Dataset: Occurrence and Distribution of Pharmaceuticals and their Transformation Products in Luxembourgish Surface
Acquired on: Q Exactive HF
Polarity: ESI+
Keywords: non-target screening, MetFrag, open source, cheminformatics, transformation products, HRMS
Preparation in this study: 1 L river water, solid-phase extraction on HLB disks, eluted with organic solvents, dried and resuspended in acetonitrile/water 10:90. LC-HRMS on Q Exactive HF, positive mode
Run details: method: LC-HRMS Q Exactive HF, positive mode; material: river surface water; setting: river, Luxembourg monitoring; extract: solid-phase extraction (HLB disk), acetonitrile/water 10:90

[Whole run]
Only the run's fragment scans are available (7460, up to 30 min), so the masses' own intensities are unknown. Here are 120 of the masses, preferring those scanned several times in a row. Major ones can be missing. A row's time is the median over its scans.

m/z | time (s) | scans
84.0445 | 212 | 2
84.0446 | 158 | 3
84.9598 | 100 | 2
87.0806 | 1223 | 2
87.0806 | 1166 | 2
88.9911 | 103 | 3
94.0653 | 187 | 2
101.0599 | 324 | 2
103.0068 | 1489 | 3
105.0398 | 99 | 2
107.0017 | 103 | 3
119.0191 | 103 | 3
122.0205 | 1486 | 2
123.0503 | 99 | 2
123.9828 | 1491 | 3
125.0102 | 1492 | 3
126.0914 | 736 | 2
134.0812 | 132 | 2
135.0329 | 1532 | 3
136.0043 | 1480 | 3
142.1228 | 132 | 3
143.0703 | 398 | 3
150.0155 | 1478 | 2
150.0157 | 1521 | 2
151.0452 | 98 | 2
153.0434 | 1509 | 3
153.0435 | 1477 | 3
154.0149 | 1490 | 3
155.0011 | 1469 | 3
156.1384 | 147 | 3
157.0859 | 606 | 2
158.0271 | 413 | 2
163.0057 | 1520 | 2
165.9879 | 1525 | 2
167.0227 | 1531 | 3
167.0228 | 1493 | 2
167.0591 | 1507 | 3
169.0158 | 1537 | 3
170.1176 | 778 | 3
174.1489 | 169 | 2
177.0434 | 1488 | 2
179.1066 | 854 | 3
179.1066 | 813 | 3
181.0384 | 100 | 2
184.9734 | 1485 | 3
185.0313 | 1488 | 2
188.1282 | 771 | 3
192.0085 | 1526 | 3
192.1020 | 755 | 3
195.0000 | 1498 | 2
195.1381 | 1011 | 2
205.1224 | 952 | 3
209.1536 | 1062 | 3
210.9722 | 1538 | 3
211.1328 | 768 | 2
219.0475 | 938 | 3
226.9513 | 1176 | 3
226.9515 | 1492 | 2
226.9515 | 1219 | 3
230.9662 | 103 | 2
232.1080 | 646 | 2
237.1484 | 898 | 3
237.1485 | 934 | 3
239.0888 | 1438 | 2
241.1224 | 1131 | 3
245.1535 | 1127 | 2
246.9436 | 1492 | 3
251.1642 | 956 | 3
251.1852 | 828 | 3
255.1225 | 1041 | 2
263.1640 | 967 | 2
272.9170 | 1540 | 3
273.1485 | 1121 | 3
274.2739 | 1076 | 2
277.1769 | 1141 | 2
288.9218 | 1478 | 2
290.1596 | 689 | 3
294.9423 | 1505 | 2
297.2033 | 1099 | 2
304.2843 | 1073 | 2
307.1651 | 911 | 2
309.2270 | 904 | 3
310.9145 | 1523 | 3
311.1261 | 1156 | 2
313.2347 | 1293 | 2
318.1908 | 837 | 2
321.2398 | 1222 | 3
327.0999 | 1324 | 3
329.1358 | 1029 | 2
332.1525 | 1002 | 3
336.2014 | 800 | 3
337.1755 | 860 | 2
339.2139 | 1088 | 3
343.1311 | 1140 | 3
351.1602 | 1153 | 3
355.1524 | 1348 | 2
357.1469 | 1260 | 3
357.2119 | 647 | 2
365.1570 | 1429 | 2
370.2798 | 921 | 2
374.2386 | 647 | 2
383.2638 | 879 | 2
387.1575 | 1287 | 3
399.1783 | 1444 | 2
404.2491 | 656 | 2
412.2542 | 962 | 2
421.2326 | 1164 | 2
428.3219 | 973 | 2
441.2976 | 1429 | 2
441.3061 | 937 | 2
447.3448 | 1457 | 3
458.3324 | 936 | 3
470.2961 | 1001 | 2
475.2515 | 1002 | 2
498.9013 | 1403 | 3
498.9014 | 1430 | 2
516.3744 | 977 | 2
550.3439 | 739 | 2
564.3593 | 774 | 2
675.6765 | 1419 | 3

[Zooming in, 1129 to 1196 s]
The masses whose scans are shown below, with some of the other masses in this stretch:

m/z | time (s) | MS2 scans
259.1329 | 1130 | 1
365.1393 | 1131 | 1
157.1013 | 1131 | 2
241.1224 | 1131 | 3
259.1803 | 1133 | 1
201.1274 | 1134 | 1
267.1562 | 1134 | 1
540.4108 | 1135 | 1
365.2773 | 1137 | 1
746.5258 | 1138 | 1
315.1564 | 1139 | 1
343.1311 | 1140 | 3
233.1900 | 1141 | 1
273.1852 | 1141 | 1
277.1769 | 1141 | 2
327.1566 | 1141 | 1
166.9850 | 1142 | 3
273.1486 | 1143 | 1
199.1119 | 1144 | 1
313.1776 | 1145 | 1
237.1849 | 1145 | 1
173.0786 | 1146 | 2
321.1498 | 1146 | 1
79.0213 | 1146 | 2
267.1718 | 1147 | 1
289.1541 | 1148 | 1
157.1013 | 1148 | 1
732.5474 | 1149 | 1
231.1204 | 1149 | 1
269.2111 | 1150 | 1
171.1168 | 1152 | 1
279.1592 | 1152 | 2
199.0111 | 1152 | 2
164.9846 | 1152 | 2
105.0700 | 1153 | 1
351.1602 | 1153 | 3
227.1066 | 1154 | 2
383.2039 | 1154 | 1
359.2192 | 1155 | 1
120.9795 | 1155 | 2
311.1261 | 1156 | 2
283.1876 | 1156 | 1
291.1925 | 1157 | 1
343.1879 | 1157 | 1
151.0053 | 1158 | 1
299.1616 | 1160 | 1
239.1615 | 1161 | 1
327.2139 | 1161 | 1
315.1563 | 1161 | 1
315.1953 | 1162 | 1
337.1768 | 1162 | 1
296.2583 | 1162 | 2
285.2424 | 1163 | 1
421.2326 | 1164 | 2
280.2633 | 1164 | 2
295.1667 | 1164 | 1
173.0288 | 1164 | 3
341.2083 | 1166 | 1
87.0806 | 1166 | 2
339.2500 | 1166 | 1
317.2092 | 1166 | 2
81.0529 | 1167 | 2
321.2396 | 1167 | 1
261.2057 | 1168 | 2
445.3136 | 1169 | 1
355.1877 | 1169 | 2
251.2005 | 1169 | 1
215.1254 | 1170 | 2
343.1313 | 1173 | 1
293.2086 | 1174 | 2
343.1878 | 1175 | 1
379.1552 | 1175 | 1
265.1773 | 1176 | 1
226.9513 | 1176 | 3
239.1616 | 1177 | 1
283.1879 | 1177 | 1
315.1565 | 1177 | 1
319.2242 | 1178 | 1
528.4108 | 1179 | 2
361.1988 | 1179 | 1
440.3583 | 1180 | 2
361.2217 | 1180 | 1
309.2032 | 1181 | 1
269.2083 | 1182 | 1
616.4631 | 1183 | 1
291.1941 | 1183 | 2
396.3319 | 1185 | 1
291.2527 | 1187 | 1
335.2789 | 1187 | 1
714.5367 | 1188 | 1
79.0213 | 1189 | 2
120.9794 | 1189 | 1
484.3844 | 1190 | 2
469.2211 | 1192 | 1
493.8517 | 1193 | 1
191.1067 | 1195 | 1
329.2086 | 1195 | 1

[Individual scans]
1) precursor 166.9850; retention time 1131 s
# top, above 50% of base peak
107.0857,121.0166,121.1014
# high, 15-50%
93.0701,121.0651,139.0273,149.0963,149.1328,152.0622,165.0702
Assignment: Reads as inorganic or metal-containing ion. This scan alone may not settle the call.

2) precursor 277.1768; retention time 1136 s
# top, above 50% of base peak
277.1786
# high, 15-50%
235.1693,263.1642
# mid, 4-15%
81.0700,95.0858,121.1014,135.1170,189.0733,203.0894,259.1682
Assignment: Ion C15H26NaO3+, likely [M+Na]+ of C15H26O3; structure open. This scan alone may not settle the call.
Assigned peaks:
m/z 81.0700 C6H9+
m/z 95.0858 C7H11+
m/z 121.1014 C9H13+
m/z 135.1170 C10H15+
m/z 235.1693 C15H23O2+
m/z 259.1682 C15H24NaO2+
m/z 277.1786 C15H26NaO3+ precursor

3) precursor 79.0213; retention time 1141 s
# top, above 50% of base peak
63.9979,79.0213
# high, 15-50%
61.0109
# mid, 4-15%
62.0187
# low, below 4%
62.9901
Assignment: Dimethyl sulfoxide, C[S+](C)[O-]; C2H6OS, [M+H]+. No standard was run.
Assigned peaks:
m/z 61.0109 C2H5S+
m/z 79.0213 C2H7OS+ precursor
Structure candidates for C2H6OS [M+H]+, most likely first:
Dimethyl sulfoxide, C[S+](C)[O-], p=0.90
none of these, p=0.10

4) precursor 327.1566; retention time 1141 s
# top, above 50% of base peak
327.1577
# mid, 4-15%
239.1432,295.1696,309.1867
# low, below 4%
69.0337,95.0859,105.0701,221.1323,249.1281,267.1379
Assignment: Ion C18H24NaO4+, likely [M+Na]+ of C18H24O4; structure open.
Assigned peaks:
m/z 69.0337 C4H5O+
m/z 95.0859 C7H11+
m/z 105.0701 C8H9+
m/z 221.1323 C17H17+
m/z 239.1432 C17H19O+
m/z 249.1281 C18H17O+
m/z 267.1379 C18H19O2+
m/z 327.1577 C18H24NaO4+ precursor
Structure candidates for C18H24O4 [M+Na]+, most likely first:
Estetrol, CC12CCC3c4ccc(O)cc4CCC3C1C(O)C(O)C2O, p=0.15
CC12CCC3c4ccc(O)cc4CC(O)C3C1CC(O)C2O, p=0.05
CC(C)C12OC1C=C1C3(C)CCC(O)CC3CC3OC13C2=O, p=0.03
none of these, p=0.77

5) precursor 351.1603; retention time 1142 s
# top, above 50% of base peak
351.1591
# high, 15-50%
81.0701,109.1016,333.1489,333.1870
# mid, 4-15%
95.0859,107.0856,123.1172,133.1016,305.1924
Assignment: Fragments with one fitting formula: 133.1016 C10H13+, 123.1172 C9H15+, 109.1016 C8H13+, 107.0856 C8H11+, 95.0859 C7H11+, 81.0701 C6H9+.

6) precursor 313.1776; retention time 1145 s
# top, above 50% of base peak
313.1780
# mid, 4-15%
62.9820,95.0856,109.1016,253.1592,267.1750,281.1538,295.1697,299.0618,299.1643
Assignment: Composition C18H26NaO3+; not identified further. Another ion of the same compound would help confirm this.
Assigned peaks:
m/z 95.0856 C7H11+
m/z 109.1016 C8H13+
m/z 253.1592 C18H21O+
m/z 313.1780 C18H26NaO3+ precursor

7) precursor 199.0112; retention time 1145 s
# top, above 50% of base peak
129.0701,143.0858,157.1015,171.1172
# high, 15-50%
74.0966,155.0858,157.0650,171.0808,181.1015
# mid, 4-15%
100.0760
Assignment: Reads as nickel adduct ion (NiC4H13O5+). This scan alone may not settle the call.

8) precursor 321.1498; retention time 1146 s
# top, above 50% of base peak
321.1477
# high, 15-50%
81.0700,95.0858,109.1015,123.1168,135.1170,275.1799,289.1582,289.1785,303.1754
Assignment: Best ion formula, uncertain: C21H21O3+.
Assigned peaks:
m/z 81.0700 C6H9+
m/z 95.0858 C7H11+
m/z 109.1015 C8H13+
m/z 123.1168 C9H15+
m/z 135.1170 C10H15+
m/z 321.1477 C21H21O3+ precursor

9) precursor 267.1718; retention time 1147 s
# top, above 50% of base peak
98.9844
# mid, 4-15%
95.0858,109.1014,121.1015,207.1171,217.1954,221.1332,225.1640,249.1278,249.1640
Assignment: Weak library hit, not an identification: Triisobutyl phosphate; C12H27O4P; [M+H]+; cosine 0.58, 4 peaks. Tentative formulas, best first: C12H28O4P+ 0.64. Top candidate: [M+H]+ of C12H27O4P. Assuming C12H28O4P+: peaks explained: 121.1015 C9H13+, 109.1014 C8H13+, 98.9844 H4O4P+, 95.0858 C7H11+.

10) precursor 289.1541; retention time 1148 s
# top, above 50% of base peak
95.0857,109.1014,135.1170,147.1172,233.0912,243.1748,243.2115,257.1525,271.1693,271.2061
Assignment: Mass differences fit C4H8 to 233.0912. Fragments with one fitting formula: 147.1172 C11H15+, 135.1170 C10H15+, 109.1014 C8H13+, 95.0857 C7H11+.

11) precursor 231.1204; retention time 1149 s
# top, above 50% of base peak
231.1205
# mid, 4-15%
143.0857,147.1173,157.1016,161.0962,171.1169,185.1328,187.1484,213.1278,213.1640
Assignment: Fragments with one fitting formula: 171.1169 C13H15+, 157.1016 C12H13+, 147.1173 C11H15+, 143.0857 C11H11+.

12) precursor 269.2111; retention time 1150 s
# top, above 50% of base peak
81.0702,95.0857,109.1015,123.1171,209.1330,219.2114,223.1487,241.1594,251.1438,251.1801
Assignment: Best ion formula, uncertain: C16H29O3+. This scan alone may not settle the call.

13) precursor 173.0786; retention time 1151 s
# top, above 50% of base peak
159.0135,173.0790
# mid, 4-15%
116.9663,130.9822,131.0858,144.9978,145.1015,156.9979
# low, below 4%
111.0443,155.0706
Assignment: Best ion formula, uncertain: C6H14NaO4+. Another ion of the same compound would help confirm this.

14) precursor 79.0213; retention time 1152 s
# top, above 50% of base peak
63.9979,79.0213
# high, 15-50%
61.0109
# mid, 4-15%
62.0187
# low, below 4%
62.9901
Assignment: Dimethyl sulfoxide, C[S+](C)[O-]; C2H6OS, [M+H]+. No standard was run.
Assigned peaks:
m/z 61.0109 C2H5S+
m/z 79.0213 C2H7OS+ precursor
Structure candidates for C2H6OS [M+H]+, most likely first:
Dimethyl sulfoxide, C[S+](C)[O-], p=0.90
none of these, p=0.10

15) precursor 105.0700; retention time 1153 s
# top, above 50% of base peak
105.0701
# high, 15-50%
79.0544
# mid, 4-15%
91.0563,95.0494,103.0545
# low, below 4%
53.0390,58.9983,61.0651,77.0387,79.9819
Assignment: Composition C8H9+; not identified further. Possibly formed in the source.

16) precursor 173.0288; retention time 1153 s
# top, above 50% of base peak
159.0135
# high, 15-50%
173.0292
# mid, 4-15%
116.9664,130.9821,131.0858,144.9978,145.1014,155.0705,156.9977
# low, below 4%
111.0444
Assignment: Mass differences fit C2H4 to 144.9978, C3H6 to 130.9821.

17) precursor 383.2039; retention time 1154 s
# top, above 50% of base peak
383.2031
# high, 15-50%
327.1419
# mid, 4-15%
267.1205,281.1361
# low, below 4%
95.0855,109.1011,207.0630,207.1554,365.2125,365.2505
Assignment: Likely Tributyl citrate, CCCCOC(=O)CC(O)(CC(=O)OCCCC)C(=O)OCCCC or a close isomer (C18H32O7, [M+Na]+).
Assigned peaks:
m/z 95.0855 C7H11+
m/z 109.1011 C8H13+
m/z 207.0630 C9H12NaO4+
m/z 267.1205 C12H20NaO5+
m/z 281.1361 C13H22NaO5+
m/z 327.1419 C14H24NaO7+
m/z 383.2031 C18H32NaO7+ precursor
Structure candidates for C18H32O7 [M+Na]+, most likely first:
Tributyl citrate, CCCCOC(=O)CC(O)(CC(=O)OCCCC)C(=O)OCCCC, p=0.49
tris(2-methylpropyl) 2-hydroxypropane-1,2,3-tricarboxylate, CC(C)COC(=O)CC(O)(CC(=O)OCC(C)C)C(=O)OCC(C)C, p=0.18
CCCCOC(=O)CC(CCCC)(OCC(=O)O)C(=O)OCCCC, p=0.04
none of these, p=0.29

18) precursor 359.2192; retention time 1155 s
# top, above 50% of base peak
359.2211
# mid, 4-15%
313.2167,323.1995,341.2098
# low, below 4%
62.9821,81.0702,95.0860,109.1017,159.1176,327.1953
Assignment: Ion C20H32NaO4+, likely [M+Na]+ of C20H32O4; structure open.
Assigned peaks:
m/z 81.0702 C6H9+
m/z 95.0860 C7H11+
m/z 109.1017 C8H13+
m/z 159.1176 C12H15+
m/z 341.2098 C20H30NaO3+
m/z 359.2211 C20H32NaO4+ precursor
Structure candidates for C20H32O4 [M+Na]+, most likely first:
Prostaglandin A1, CCCCCC(O)C=CC1C=CC(=O)C1CCCCCCC(=O)O, p=0.06
CC1CCC2(C)C(CO)=CCCC2C1(C)CCC(=CC(=O)O)CO, p=0.04
none of these, p=0.90

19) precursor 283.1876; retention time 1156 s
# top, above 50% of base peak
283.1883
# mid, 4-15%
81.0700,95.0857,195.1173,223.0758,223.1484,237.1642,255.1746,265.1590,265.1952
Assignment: Fragments with one fitting formula: 81.0700 C6H9+.

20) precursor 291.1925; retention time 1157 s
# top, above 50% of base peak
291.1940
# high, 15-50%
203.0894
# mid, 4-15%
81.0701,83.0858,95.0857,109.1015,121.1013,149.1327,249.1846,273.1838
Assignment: Best ion formula, uncertain: C16H28NaO3+. This scan alone may not settle the call.
Assigned peaks:
m/z 81.0701 C6H9+
m/z 83.0858 C6H11+
m/z 95.0857 C7H11+
m/z 109.1015 C8H13+
m/z 121.1013 C9H13+
m/z 149.1327 C11H17+
m/z 249.1846 C16H25O2+
m/z 273.1838 C16H26NaO2+
m/z 291.1940 C16H28NaO3+ precursor

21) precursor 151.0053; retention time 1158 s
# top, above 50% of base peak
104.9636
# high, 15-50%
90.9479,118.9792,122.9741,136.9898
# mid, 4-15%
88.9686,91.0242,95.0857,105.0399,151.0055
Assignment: Reads as iron adduct ion (FeC3H11O3+).

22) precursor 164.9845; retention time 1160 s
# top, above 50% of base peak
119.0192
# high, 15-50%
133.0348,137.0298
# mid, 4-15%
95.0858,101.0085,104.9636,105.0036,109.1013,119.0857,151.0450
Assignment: Unknown.

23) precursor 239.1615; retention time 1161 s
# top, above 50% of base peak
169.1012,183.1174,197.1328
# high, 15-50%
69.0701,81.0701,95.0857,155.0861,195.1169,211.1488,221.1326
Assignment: Best ion formula, uncertain: C12H24NaO3+. This spectrum alone may not be enough to confirm it.

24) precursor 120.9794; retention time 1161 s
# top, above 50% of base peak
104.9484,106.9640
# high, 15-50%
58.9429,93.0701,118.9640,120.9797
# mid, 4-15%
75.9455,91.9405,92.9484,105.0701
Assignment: Reads as inorganic or metal-containing ion.

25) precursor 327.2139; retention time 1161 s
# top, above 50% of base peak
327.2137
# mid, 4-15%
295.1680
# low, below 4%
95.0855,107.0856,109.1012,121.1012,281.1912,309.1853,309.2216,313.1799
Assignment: Fragments with one fitting formula: 121.1012 C9H13+, 109.1012 C8H13+, 107.0856 C8H11+, 95.0855 C7H11+.

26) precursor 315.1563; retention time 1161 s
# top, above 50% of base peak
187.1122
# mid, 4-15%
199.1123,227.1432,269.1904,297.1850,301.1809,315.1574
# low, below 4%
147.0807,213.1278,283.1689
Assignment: Ion C17H24NaO4+, likely [M+Na]+ of C17H24O4; structure open. This scan alone may not settle the call.
Assigned peaks:
m/z 187.1122 C13H15O+
m/z 199.1123 C14H15O+
m/z 227.1432 C16H19O+
m/z 315.1574 C17H24NaO4+ precursor

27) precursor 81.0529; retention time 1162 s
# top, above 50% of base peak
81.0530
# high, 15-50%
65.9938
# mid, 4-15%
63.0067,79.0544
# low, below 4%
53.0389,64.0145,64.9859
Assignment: Best ion formula, uncertain: C5H6N+. The selected precursor is its M+1 isotope peak.

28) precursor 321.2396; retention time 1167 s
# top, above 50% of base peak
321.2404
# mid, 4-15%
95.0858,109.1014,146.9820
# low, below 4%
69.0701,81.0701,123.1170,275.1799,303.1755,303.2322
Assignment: Best ion formula, uncertain: C18H34NaO3+. Another ion of the same compound would help confirm this.
Assigned peaks:
m/z 69.0701 C5H9+
m/z 81.0701 C6H9+
m/z 95.0858 C7H11+
m/z 109.1014 C8H13+
m/z 123.1170 C9H15+
m/z 321.2404 C18H34NaO3+ precursor

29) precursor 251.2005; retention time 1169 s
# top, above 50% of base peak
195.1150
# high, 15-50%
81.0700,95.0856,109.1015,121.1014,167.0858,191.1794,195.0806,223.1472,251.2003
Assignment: Ion C16H27O2+, likely [M+H]+ of C16H26O2; structure open.
Assigned peaks:
m/z 81.0700 C6H9+
m/z 95.0856 C7H11+
m/z 109.1015 C8H13+
m/z 121.1014 C9H13+
m/z 191.1794 C14H23+
m/z 251.2003 C16H27O2+ precursor
Structure candidates for C16H26O2 [M+H]+, most likely first:
Sclareolide, CC1(C)CCCC2(C)C1CCC1(C)OC(=O)CC12, p=0.35
CC1CCC2=C(CCCC2(C)C)C1(C)CC(=O)O, p=0.06
CC1CCC2C(C)(C)CCCC23OC(=O)CC13C, p=0.05
CC1CCC2C(C)(C)CCCC23CC(=O)OC13C, p=0.05
CC1CC2C(C)(C)CCCC2(C)C2CC(=O)OC12, p=0.04
none of these, p=0.45

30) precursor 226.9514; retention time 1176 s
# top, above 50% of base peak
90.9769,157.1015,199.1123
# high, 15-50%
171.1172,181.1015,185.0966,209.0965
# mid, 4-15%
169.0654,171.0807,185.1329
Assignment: Reads as salt cluster ion. This scan alone may not settle the call.

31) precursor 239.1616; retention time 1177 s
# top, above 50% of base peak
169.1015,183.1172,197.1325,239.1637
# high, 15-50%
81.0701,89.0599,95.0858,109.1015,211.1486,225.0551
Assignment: Fragments with one fitting formula: 89.0599 C4H9O2+.

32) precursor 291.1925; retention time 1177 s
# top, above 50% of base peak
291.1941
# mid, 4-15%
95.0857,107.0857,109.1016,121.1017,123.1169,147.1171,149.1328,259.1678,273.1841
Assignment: Best ion formula, uncertain: C16H28NaO3+. Another ion of the same compound would help confirm this.
Assigned peaks:
m/z 95.0857 C7H11+
m/z 107.0857 C8H11+
m/z 109.1016 C8H13+
m/z 121.1017 C9H13+
m/z 123.1169 C9H15+
m/z 147.1171 C11H15+
m/z 149.1328 C11H17+
m/z 259.1678 C15H24NaO2+
m/z 273.1841 C16H26NaO2+
m/z 291.1941 C16H28NaO3+ precursor

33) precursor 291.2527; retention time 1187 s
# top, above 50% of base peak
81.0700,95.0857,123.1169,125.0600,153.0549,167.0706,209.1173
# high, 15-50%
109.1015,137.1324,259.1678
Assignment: Ion C16H35O4+, likely [M+H]+ of C16H34O4; structure open. Class: Organooxygen compounds. This scan alone may not settle the call.
Assigned peaks:
m/z 81.0700 C6H9+
m/z 95.0857 C7H11+
m/z 109.1015 C8H13+
m/z 123.1169 C9H15+
m/z 137.1324 C10H17+
Structure candidates for C16H34O4 [M+H]+, most likely first:
2-[2-(2-decoxyethoxy)ethoxy]ethanol, CCCCCCCCCCOCCOCCOCCO, p=0.39
none of these, p=0.61

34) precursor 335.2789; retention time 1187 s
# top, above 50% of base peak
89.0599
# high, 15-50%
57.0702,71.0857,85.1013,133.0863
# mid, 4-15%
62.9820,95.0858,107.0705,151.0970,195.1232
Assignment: [M+H]+ of C18H38O5; a weak lead is 2-[2-[2-(2-decoxyethoxy)ethoxy]ethoxy]ethanol, CCCCCCCCCCOCCOCCOCCOCCO or something close to it.
Assigned peaks:
m/z 57.0702 C4H9+
m/z 71.0857 C5H11+
m/z 85.1013 C6H13+
m/z 95.0858 C7H11+
m/z 107.0705 C4H11O3+
m/z 151.0970 C6H15O4+
m/z 195.1232 C8H19O5+

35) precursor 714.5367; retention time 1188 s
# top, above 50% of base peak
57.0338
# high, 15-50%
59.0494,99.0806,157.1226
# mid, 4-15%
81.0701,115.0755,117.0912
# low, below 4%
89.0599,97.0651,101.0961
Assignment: Best ion formula, uncertain: C36H76NO12+.
Assigned peaks:
m/z 57.0338 C3H5O+
m/z 59.0494 C3H7O+
m/z 81.0701 C6H9+
m/z 99.0806 C6H11O+
m/z 115.0755 C6H11O2+
m/z 117.0912 C6H13O2+
m/z 157.1226 C9H17O2+
Structure candidates for C36H72O12 [M+NH4]+, most likely first:
C=CCOCC(C)OCC(C)OCC(C)OCC(C)OCC(C)OCC(C)OCC(C)OCC(C)OCC(C)OCC(C)OCC(C)O (in silico), p=0.14
none of these, p=0.86

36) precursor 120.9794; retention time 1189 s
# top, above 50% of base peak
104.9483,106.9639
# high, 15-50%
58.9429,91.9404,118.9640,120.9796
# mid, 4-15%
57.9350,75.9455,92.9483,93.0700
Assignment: Reads as inorganic or metal-containing ion.

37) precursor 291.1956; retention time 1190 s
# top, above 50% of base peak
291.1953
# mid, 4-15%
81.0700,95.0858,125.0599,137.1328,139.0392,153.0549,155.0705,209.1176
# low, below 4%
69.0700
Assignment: Ion C18H27O3+, likely [M+H]+ of C18H26O3; structure open.
Assigned peaks:
m/z 69.0700 C5H9+
m/z 81.0700 C6H9+
m/z 95.0858 C7H11+
m/z 125.0599 C7H9O2+
m/z 137.1328 C10H17+
m/z 139.0392 C7H7O3+
m/z 153.0549 C8H9O3+
m/z 155.0705 C8H11O3+
m/z 209.1176 C12H17O3+
m/z 291.1953 C18H27O3+ precursor

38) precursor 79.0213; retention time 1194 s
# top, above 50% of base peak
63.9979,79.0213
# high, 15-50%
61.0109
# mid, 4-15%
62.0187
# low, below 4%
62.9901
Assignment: Dimethyl sulfoxide, C[S+](C)[O-]; C2H6OS, [M+H]+. No standard was run.
Assigned peaks:
m/z 61.0109 C2H5S+
m/z 79.0213 C2H7OS+ precursor
Structure candidates for C2H6OS [M+H]+, most likely first:
Dimethyl sulfoxide, C[S+](C)[O-], p=0.90
none of these, p=0.10

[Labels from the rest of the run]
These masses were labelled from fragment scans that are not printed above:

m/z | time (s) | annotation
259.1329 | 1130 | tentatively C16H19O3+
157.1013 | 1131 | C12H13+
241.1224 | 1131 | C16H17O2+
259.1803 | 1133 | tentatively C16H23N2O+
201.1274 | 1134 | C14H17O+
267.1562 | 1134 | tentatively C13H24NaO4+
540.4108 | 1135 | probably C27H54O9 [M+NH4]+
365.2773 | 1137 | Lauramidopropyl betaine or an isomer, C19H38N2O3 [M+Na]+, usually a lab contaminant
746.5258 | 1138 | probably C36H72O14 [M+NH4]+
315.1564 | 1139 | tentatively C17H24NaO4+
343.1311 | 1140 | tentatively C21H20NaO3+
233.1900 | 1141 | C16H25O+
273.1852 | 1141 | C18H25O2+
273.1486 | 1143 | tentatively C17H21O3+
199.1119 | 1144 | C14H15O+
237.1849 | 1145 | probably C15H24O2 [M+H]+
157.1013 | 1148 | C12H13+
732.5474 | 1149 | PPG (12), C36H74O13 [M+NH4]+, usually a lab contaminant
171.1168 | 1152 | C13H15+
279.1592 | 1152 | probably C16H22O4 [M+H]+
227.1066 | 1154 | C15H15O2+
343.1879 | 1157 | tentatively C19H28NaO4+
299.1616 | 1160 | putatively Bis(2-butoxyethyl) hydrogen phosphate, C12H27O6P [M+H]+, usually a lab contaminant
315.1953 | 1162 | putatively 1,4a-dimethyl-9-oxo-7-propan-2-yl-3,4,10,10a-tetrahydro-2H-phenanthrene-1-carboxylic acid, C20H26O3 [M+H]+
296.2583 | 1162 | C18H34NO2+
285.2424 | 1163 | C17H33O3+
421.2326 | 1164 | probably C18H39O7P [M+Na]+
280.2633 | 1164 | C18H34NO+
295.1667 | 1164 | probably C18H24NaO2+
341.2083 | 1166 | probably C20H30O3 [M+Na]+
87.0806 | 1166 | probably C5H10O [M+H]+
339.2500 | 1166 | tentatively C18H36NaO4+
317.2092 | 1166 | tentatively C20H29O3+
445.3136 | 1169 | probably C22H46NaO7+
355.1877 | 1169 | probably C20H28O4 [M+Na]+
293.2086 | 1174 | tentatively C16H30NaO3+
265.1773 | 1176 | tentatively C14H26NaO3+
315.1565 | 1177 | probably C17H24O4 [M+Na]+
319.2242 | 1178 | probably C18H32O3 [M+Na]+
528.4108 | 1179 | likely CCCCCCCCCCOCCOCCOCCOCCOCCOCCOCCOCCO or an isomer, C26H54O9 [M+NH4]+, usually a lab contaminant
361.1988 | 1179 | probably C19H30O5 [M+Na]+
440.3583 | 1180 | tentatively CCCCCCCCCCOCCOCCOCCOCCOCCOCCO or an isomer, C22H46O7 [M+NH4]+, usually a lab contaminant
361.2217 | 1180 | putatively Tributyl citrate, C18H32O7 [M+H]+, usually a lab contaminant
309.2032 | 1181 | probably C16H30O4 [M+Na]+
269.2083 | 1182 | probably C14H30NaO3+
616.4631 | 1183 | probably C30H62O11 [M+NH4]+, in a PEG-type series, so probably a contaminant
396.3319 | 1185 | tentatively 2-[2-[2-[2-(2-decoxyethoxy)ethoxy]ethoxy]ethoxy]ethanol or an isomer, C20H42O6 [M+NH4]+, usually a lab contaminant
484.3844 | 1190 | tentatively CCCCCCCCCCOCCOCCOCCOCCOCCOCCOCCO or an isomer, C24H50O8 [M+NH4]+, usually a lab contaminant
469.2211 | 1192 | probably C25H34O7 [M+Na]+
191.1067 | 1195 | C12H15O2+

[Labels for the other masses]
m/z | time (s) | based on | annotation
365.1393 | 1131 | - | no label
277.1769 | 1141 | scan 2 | probably C15H26O3 [M+Na]+
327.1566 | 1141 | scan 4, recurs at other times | probably C18H24O4 [M+Na]+ (perhaps background, or a peak's tail)
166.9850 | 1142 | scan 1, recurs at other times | probably an inorganic or metal-containing ion (perhaps background, or a peak's tail)
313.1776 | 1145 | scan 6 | probably C18H26NaO3+
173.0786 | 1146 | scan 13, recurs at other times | tentatively C6H14NaO4+ (perhaps background, or a peak's tail)
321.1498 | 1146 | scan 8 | tentatively C21H21O3+
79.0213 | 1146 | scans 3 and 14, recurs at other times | Dimethyl sulfoxide, C2H6OS [M+H]+, usually a lab contaminant (perhaps background, or a peak's tail)
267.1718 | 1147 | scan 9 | no label
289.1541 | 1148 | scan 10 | no label
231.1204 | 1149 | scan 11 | no label
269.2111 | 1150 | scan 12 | tentatively C16H29O3+
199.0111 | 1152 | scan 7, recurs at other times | probably a nickel adduct ion (perhaps background, or a peak's tail)
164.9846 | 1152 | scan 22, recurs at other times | no label (perhaps background, or a peak's tail)
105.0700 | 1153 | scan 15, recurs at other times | probably C8H9+ (perhaps background, or a peak's tail)
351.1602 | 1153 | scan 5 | no label
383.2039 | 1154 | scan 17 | likely Tributyl citrate or an isomer, C18H32O7 [M+Na]+, usually a lab contaminant
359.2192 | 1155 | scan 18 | probably C20H32O4 [M+Na]+
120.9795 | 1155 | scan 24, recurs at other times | probably an inorganic or metal-containing ion (perhaps background, or a peak's tail)
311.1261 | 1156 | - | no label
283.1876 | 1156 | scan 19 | no label
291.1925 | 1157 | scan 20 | tentatively C16H28NaO3+
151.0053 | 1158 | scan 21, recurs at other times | probably an iron adduct ion (perhaps background, or a peak's tail)
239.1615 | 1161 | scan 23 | tentatively C12H24NaO3+
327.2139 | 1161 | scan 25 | no label
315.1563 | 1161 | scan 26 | probably C17H24O4 [M+Na]+
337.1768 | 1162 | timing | probably [M+Na]+ of the molecule that gives 315.1953 (C20H26O3)
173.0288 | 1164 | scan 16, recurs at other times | no label (perhaps background, or a peak's tail)
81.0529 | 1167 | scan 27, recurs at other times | perhaps an isotope peak of C5H6N+ (perhaps background, or a peak's tail)
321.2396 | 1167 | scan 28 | tentatively C18H34NaO3+
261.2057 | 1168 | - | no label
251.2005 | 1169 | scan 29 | probably C16H26O2 [M+H]+
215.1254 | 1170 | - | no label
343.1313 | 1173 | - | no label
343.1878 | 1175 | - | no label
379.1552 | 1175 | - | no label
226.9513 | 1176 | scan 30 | probably a salt cluster ion
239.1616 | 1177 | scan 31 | no label
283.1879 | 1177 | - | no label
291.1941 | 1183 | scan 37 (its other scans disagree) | probably C18H26O3 [M+H]+
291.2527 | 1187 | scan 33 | probably C16H34O4 [M+H]+
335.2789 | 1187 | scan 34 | tentatively 2-[2-[2-(2-decoxyethoxy)ethoxy]ethoxy]ethanol or an isomer, C18H38O5 [M+H]+, usually a lab contaminant
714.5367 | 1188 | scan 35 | tentatively C36H76NO12+
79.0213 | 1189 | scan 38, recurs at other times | Dimethyl sulfoxide, C2H6OS [M+H]+, usually a lab contaminant (perhaps background, or a peak's tail)
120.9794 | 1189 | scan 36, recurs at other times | probably an inorganic or metal-containing ion (perhaps background, or a peak's tail)
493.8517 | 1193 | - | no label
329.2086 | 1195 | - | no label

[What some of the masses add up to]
- At 1162 s, 2 masses probably come from one molecule, putatively 1,4a-dimethyl-9-oxo-7-propan-2-yl-3,4,10,10a-tetrahydro-2H-phenanthrene-1-carboxylic acid (C20H26O3): 315.1953 [M+H]+ and 337.1768 [M+Na]+.